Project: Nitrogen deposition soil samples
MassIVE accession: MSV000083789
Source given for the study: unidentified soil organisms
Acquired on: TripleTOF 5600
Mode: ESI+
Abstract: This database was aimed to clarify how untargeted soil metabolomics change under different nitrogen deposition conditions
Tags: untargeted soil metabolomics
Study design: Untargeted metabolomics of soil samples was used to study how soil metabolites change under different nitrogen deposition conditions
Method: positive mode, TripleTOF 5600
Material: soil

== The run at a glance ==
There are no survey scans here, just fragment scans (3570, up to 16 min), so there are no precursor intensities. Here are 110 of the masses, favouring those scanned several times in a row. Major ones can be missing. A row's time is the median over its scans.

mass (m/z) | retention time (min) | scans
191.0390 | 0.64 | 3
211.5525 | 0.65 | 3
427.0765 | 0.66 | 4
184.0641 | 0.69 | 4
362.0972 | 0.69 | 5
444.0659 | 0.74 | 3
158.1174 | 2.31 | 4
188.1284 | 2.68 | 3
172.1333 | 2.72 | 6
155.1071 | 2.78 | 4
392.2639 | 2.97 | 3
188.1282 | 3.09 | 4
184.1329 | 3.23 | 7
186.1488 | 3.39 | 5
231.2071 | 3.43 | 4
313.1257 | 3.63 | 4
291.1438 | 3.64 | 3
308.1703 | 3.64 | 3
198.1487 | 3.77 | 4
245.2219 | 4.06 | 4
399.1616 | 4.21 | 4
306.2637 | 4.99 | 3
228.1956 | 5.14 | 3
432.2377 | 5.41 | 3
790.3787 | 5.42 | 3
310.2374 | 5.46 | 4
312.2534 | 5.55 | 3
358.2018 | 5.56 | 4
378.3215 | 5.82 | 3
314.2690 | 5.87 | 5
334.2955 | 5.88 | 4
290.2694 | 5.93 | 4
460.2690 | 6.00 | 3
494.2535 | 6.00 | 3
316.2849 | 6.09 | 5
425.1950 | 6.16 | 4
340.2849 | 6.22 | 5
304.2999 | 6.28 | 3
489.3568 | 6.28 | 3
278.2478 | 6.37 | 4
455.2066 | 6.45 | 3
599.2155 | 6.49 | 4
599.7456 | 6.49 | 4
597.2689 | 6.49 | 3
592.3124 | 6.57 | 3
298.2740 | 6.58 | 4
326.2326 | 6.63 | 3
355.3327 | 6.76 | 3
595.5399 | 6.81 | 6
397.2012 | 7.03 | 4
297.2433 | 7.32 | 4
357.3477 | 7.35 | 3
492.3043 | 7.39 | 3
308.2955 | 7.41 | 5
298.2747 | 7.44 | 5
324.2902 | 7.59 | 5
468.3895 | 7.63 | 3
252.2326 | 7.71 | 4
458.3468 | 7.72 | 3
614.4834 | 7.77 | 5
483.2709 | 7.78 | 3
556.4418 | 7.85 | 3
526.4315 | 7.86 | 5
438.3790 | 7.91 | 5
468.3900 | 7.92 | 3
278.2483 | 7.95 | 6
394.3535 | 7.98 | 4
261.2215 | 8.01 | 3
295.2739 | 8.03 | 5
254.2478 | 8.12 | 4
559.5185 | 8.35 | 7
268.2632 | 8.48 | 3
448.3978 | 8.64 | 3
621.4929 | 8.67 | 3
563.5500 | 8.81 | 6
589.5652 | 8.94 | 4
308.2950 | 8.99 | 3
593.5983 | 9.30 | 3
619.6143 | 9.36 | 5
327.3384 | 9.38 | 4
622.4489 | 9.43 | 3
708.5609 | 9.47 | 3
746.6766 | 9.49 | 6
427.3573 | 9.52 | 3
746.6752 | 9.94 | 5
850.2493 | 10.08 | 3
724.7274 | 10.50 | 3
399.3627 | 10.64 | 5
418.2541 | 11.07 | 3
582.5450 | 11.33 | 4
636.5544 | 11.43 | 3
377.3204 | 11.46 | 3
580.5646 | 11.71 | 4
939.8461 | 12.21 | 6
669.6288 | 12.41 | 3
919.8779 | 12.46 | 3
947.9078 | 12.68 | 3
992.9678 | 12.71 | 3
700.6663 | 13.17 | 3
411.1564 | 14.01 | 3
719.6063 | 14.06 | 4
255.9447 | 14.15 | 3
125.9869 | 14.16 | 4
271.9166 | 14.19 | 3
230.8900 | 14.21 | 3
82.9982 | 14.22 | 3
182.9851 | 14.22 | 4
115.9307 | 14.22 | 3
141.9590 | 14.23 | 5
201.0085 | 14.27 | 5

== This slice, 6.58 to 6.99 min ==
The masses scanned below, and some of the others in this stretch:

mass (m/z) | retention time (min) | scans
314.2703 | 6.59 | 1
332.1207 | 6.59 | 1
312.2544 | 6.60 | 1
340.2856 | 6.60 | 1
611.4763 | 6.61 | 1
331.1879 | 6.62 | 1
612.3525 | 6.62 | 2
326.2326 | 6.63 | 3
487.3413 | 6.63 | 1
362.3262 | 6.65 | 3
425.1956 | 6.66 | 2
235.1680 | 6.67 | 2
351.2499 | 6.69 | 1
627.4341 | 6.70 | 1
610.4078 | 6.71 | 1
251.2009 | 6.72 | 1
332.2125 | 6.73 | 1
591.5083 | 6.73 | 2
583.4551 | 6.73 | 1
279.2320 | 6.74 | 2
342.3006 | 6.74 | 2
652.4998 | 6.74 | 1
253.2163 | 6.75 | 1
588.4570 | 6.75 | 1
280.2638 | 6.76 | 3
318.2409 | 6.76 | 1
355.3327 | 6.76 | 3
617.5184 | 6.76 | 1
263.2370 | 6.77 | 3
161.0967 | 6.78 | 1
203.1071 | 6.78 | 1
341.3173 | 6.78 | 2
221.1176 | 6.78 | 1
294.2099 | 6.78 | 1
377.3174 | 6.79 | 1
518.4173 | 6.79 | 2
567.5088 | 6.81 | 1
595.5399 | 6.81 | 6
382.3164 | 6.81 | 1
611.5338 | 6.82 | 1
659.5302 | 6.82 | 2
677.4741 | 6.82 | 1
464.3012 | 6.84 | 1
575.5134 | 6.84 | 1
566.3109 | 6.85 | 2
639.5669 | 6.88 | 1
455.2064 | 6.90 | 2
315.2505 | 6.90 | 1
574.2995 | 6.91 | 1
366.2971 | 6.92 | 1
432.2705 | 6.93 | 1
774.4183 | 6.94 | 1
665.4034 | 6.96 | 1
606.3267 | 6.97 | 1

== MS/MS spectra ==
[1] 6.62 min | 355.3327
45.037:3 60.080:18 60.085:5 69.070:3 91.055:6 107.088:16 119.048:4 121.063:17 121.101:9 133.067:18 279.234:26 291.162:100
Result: Ion formula probably C21H43N2O2+. This scan alone may not settle the call. Some main peaks are unassigned, so the spectrum may be mixed.

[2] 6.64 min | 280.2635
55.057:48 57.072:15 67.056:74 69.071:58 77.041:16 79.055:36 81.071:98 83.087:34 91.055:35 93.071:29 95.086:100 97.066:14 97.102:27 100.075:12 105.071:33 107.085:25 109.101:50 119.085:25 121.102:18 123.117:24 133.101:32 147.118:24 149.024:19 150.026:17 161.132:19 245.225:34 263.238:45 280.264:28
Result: Ion formula C18H34NO+; adduct and structure open. Estimated probability 1.00. Class: Fatty Acyls.
Peaks:
  280.264 C18H34NO+ (precursor)
  263.238 C18H31O+ loss of NH3
  245.225 C18H29+ loss of H2O + NH3
  147.118 C11H15+
  133.101 C10H13+
  123.117 C9H15+ loss of C9H19NO
  121.102 C9H13+ loss of C9H21NO
  119.085 C9H11+
  109.101 C8H13+ loss of C10H21NO
  107.085 C8H11+ loss of C10H23NO
  105.071 C8H9+
  100.075 C5H10NO+ loss of C13H24
  97.102 C7H13+ loss of C11H21NO
  97.066 C6H9O+ loss of C12H25N
  95.086 C7H11+ loss of C11H23NO
  93.071 C7H9+ loss of C11H25NO
  91.055 C7H7+
  83.087 C6H11+ loss of C12H23NO
  81.071 C6H9+ loss of C12H25NO
  79.055 C6H7+
  69.071 C5H9+

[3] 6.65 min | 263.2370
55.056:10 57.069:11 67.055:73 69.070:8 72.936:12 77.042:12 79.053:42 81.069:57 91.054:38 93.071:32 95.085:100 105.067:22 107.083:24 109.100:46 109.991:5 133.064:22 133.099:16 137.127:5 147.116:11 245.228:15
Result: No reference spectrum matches. Ranked ion formulas (unconfirmed): C18H31O+ 0.92. Under C18H31O+: assigned ions: 245.228 C18H29+, 147.116 C11H15+, 95.085 C7H11+, 93.071 C7H9+, 91.054 C7H7+, 81.069 C6H9+, 79.053 C6H7+, 69.070 C5H9+, 67.055 C5H7+, 57.069 C4H9+. Precursor loses H2O to 245.228.

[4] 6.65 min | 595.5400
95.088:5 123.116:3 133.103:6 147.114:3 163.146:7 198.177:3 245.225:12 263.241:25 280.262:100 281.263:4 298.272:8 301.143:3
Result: Ion formula probably C36H71N2O4+. Estimated probability 0.65.
Peaks:
  298.272 C18H36NO2+
  280.262 C18H34NO+
  245.225 C18H29+

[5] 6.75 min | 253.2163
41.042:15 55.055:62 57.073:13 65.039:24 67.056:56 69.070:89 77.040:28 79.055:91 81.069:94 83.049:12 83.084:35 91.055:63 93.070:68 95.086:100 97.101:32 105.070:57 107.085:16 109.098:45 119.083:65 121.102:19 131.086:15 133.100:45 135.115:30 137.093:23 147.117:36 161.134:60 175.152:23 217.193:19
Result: Ion formula C16H29O2+; adduct and structure open. Estimated probability 1.00.
Peaks:
  131.086 C10H11+
  121.102 C9H13+ loss of C7H16O2
  107.085 C8H11+ loss of C8H18O2
  105.070 C8H9+
  97.101 C7H13+ loss of C9H16O2
  95.086 C7H11+ loss of C9H18O2
  93.070 C7H9+ loss of C9H20O2
  91.055 C7H7+
  83.084 C6H11+ loss of C10H18O2
  83.049 C5H7O+ loss of C11H22O
  81.069 C6H9+ loss of C10H20O2
  79.055 C6H7+ loss of C10H22O2
  69.070 C5H9+ loss of C11H20O2
  65.039 C5H5+ loss of C11H24O2
  55.055 C4H7+ loss of C12H22O2

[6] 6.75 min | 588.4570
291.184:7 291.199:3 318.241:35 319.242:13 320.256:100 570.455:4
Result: Ion formula probably C34H63NNaO5+. This ion alone may not settle the call. Estimated probability 0.78.

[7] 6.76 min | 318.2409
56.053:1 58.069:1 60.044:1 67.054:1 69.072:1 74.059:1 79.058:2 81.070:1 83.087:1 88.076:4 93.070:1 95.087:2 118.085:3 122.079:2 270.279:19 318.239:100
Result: Ion formula C18H33NNaO2+; adduct and structure open. This ion alone may not settle the call.

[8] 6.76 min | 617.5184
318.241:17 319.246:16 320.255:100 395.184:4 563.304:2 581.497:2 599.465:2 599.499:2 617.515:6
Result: Ion formula probably C36H70N2NaO4+. Estimated probability 0.68.
Peaks:
  320.255 C18H35NNaO2+

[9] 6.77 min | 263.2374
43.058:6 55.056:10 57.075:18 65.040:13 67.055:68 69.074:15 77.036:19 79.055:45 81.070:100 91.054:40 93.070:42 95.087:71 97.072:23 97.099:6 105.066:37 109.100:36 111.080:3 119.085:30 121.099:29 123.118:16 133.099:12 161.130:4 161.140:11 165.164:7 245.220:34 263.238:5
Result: Ion formula C18H31O+; adduct and structure open. Estimated probability 1.00. Class: Fatty Acyls.
Peaks:
  263.238 C18H31O+ (precursor)
  165.164 C12H21+ loss of C6H10O
  123.118 C9H15+ loss of C9H16O
  119.085 C9H11+ loss of C9H20O
  109.100 C8H13+ loss of C10H18O
  95.087 C7H11+ loss of C11H20O
  93.070 C7H9+ loss of C11H22O
  91.054 C7H7+ loss of C11H24O
  81.070 C6H9+ loss of C12H22O
  79.055 C6H7+ loss of C12H24O
  67.055 C5H7+ loss of C13H24O
  65.040 C5H5+ loss of C13H26O

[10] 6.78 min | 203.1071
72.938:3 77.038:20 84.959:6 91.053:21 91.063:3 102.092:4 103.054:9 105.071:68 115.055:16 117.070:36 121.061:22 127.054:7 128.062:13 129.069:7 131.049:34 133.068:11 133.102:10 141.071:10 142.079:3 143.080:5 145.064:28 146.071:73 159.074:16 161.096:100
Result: Ion formula C13H15O2+; adduct and structure open. Estimated probability 1.00.
Peaks:
  161.096 C11H13O+ loss of C2H2O
  145.064 C10H9O+ loss of C3H6O
  141.071 C11H9+ loss of C2H6O2
  133.102 C10H13+ loss of C3H2O2
  131.049 C9H7O+ loss of C4H8O
  129.069 C10H9+ loss of C3H6O2
  127.054 C10H7+ loss of C3H8O2
  117.070 C9H9+ loss of C4H6O2
  115.055 C9H7+ loss of C4H8O2
  105.071 C8H9+ loss of C5H6O2
  103.054 C8H7+ loss of C5H8O2
  91.053 C7H7+ loss of C6H8O2
  77.038 C6H5+ loss of C7H10O2

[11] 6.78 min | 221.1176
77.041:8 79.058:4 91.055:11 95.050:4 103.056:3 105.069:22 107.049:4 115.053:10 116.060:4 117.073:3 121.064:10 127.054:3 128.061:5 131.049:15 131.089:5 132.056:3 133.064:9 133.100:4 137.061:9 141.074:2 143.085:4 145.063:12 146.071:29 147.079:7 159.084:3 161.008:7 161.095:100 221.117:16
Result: Likely formula C13H16O3 ([M+H]+, ion C13H17O3+). Estimated probability 0.72.
Peaks:
  221.117 C13H17O3+ (precursor)
  161.095 C11H13O+ loss of C2H4O2
  143.085 C11H11+ loss of C2H6O3
  137.061 C8H9O2+ loss of C5H8O
  133.064 C9H9O+ loss of C4H8O2
  131.049 C9H7O+ loss of C4H10O2
  121.064 C8H9O+ loss of C5H8O2
  115.053 C9H7+ loss of C4H10O3
  107.049 C7H7O+ loss of C6H10O2
  105.069 C8H9+ loss of C5H8O3
  91.055 C7H7+ loss of C6H10O3

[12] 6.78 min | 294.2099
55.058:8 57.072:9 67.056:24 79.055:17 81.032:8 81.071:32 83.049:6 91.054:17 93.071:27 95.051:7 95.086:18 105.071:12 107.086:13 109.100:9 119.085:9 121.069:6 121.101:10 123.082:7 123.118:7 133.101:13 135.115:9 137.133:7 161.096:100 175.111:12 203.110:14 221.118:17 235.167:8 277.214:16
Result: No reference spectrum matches. Ranked ion formulas (unconfirmed): C14H32NO3S+ 0.15. By mass alone: 123.118 C9H15+, 123.082 C8H11O+, 107.086 C8H11+, 105.071 C8H9+, 95.051 C6H7O+, 93.071 C7H9+, 81.071 C6H9+, 79.055 C6H7+, 67.056 C5H7+.

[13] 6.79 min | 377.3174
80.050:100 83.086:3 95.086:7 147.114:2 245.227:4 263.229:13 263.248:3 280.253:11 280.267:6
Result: Ion formula C23H41N2O2+; adduct and structure open. This scan alone may not settle the call. Estimated probability 0.95.
Peaks:
  245.227 C18H29+ loss of C5H12N2O2
  95.086 C7H11+
  80.050 C5H6N+

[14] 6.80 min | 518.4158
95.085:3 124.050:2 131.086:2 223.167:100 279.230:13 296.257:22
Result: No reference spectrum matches. Ranked ion formulas (unconfirmed): C27H56N3O6+ 0.16.

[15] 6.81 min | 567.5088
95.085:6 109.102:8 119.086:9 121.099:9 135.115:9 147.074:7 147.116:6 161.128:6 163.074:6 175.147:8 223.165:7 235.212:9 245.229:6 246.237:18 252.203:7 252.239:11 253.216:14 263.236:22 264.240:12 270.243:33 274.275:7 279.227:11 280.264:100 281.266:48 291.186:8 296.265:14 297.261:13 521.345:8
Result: Ion formula probably C34H67N2O4+. Estimated probability 0.69.
Peaks:
  280.264 C18H34NO+
  279.227 C13H31N2O4+
  274.275 C16H36NO2+
  270.243 C16H32NO2+
  263.236 C18H31O+
  253.216 C16H29O2+
  223.165 C9H23N2O4+
  175.147 C13H19+
  161.128 C7H17N2O2+
  147.116 C11H15+
  119.086 C9H11+
  109.102 C8H13+
  95.085 C7H11+

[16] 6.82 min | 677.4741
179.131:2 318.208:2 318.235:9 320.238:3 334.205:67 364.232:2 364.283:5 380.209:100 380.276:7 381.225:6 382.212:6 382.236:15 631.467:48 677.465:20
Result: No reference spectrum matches. Ranked ion formulas (unconfirmed): C38H65N2O8+ 0.33. Precursor loses CH2O2 to 631.467.

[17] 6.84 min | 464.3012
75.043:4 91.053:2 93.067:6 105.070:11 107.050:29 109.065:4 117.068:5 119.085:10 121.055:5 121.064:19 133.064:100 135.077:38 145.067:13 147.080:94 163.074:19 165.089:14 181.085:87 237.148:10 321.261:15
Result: Ion formula C26H42NO6+; adduct and structure open. Estimated probability 0.95.
Peaks:
  321.261 C24H33+
  237.148 C14H21O3+
  181.085 C10H13O3+
  147.080 C10H11O+
  133.064 C9H9O+
  121.064 C8H9O+
  119.085 C9H11+
  109.065 C7H9O+
  107.050 C7H7O+
  105.070 C8H9+

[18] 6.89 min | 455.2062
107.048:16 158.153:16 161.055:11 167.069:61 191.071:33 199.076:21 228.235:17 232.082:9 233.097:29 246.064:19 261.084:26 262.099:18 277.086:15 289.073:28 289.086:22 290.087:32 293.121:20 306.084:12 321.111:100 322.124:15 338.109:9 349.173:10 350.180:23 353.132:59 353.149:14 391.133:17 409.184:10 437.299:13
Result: Ion formula probably C26H31O7+. This scan alone may not settle the call.

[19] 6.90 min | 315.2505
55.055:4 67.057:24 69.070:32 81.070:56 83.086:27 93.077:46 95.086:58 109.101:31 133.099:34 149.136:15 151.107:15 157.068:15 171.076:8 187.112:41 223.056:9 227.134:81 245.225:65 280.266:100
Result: Ion formula C18H35O4+; adduct and structure open. This scan alone may not settle the call.

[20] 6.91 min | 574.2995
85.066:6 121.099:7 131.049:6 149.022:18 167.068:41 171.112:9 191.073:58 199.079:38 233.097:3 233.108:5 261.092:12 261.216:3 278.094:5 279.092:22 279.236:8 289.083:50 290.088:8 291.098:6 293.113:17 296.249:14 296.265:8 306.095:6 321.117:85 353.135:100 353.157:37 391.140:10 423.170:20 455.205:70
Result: Ion formula C31H44NO9+; adduct and structure open. Estimated probability 0.98. Class: 2-arylbenzofuran flavonoids.
Peaks:
  455.205 C26H31O7+ loss of C5H13NO2
  391.140 C20H23O8+ loss of C11H21NO
  353.157 C18H25O7+
  321.117 C13H21O9+
  261.092 C18H13O2+
  149.022 C8H5O3+
  131.049 C9H7O+
  85.066 C5H9O+

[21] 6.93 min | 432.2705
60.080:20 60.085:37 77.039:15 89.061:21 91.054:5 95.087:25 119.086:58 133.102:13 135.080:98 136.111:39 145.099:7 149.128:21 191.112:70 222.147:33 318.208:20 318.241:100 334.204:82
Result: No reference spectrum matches. No formula scored well. By mass alone: 133.102 C10H13+, 119.086 C9H11+, 95.087 C7H11+, 89.061 C4H9O2+, 77.039 C6H5+, 60.080 C3H10N+. Commonly read as 89.061 (polyethylene glycol unit), though other structures fit.

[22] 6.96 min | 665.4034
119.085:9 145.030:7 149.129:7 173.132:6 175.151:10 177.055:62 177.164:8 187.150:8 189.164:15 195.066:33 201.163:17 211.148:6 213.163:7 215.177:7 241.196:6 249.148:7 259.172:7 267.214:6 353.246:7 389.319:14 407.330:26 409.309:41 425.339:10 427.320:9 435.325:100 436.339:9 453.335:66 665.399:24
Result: Likely formula C40H56O8 ([M+H]+, ion C40H57O8+). Estimated probability 0.96. Class: Prenol lipids.
Peaks:
  665.399 C40H57O8+ (precursor)
  453.335 C30H45O3+
  435.325 C30H43O2+
  427.320 C28H43O3+
  425.339 C29H45O2+
  409.309 C28H41O2+
  407.330 C29H43O+
  389.319 C29H41+
  353.246 C24H33O2+
  259.172 C17H23O2+
  249.148 C15H21O3+
  241.196 C18H25+
  213.163 C16H21+
  211.148 C16H19+
  201.163 C15H21+
  195.066 C10H11O4+
  189.164 C14H21+
  187.150 C14H19+
  177.164 C13H21+
  177.055 C10H9O3+
  173.132 C13H17+
  145.030 C9H5O2+
  119.085 C9H11+
Ranked candidates for C40H56O8 [M+H]+:
  3-O-trans-Feruloyleuscaphic acid, COc1cc(C=CC(=O)OC2C(O)CC3(C)C(CCC4(C)C3CC=C3C5C(C(=O)O)(CCC(C)C5(C)O)CCC34C)C2(C)C)ccc1O 0.08
  COc1cc(C=CC(=O)OCC2(C)C(O)CCC3(C)C2CCC2(C)C3CC=C3C4C(C(=O)O)(CCC(C)C4(C)O)CCC32C)ccc1O 0.04
  none of these 0.88

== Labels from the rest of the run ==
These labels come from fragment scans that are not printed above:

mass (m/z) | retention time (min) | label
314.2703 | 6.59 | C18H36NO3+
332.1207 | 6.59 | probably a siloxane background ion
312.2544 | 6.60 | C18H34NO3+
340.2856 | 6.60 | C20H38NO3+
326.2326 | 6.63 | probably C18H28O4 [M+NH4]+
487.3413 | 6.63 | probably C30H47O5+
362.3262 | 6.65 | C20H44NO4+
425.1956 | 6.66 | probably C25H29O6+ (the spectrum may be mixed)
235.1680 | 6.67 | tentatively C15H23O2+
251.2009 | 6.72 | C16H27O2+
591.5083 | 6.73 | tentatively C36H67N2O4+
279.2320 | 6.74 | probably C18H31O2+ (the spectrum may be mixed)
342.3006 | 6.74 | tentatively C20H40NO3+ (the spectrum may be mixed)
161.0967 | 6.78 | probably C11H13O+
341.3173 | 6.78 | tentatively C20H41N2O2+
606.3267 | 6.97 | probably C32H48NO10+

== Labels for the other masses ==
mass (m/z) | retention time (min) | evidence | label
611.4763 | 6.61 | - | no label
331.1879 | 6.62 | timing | probably [M+Na]+ of the molecule that gives 326.2326 (C18H28O4)
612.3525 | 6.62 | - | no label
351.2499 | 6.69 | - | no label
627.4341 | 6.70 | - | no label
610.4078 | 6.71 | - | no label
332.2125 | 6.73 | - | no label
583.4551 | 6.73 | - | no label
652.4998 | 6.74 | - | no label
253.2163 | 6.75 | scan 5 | C16H29O2+
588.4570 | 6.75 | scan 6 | tentatively C34H63NNaO5+
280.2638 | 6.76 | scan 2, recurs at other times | C18H34NO+ (perhaps background, or a peak's tail)
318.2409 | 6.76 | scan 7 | probably C18H33NNaO2+
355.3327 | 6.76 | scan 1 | tentatively C21H43N2O2+ (the spectrum may be mixed)
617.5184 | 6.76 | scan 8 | tentatively C36H70N2NaO4+
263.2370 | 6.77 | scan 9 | C18H31O+
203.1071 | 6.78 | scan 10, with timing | probably [M+H-H2O]+ of the molecule that gives 221.1176 (C13H16O3)
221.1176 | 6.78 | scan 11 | probably C13H16O3 [M+H]+
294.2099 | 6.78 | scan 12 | no label
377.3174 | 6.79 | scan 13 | probably C23H41N2O2+
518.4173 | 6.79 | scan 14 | no label
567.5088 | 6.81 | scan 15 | tentatively C34H67N2O4+
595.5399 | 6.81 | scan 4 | tentatively C36H71N2O4+
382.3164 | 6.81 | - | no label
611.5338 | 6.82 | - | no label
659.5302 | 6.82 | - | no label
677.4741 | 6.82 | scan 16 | no label
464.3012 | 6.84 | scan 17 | C26H42NO6+
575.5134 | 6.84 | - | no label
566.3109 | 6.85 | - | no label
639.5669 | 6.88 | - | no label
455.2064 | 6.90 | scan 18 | tentatively C26H31O7+
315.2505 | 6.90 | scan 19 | probably C18H35O4+
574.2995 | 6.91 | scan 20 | C31H44NO9+
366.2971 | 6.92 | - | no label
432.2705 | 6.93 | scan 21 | no label
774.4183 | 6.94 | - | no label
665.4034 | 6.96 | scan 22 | probably C40H56O8 [M+H]+

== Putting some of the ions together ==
- At 6.63 min, 2 masses probably come from one molecule, C18H28O4: 326.2326 [M+NH4]+ and 331.1879 [M+Na]+.
- At 6.78 min, 2 masses probably come from one molecule, C13H16O3: 221.1176 [M+H]+ and 203.1071 [M+H-H2O]+.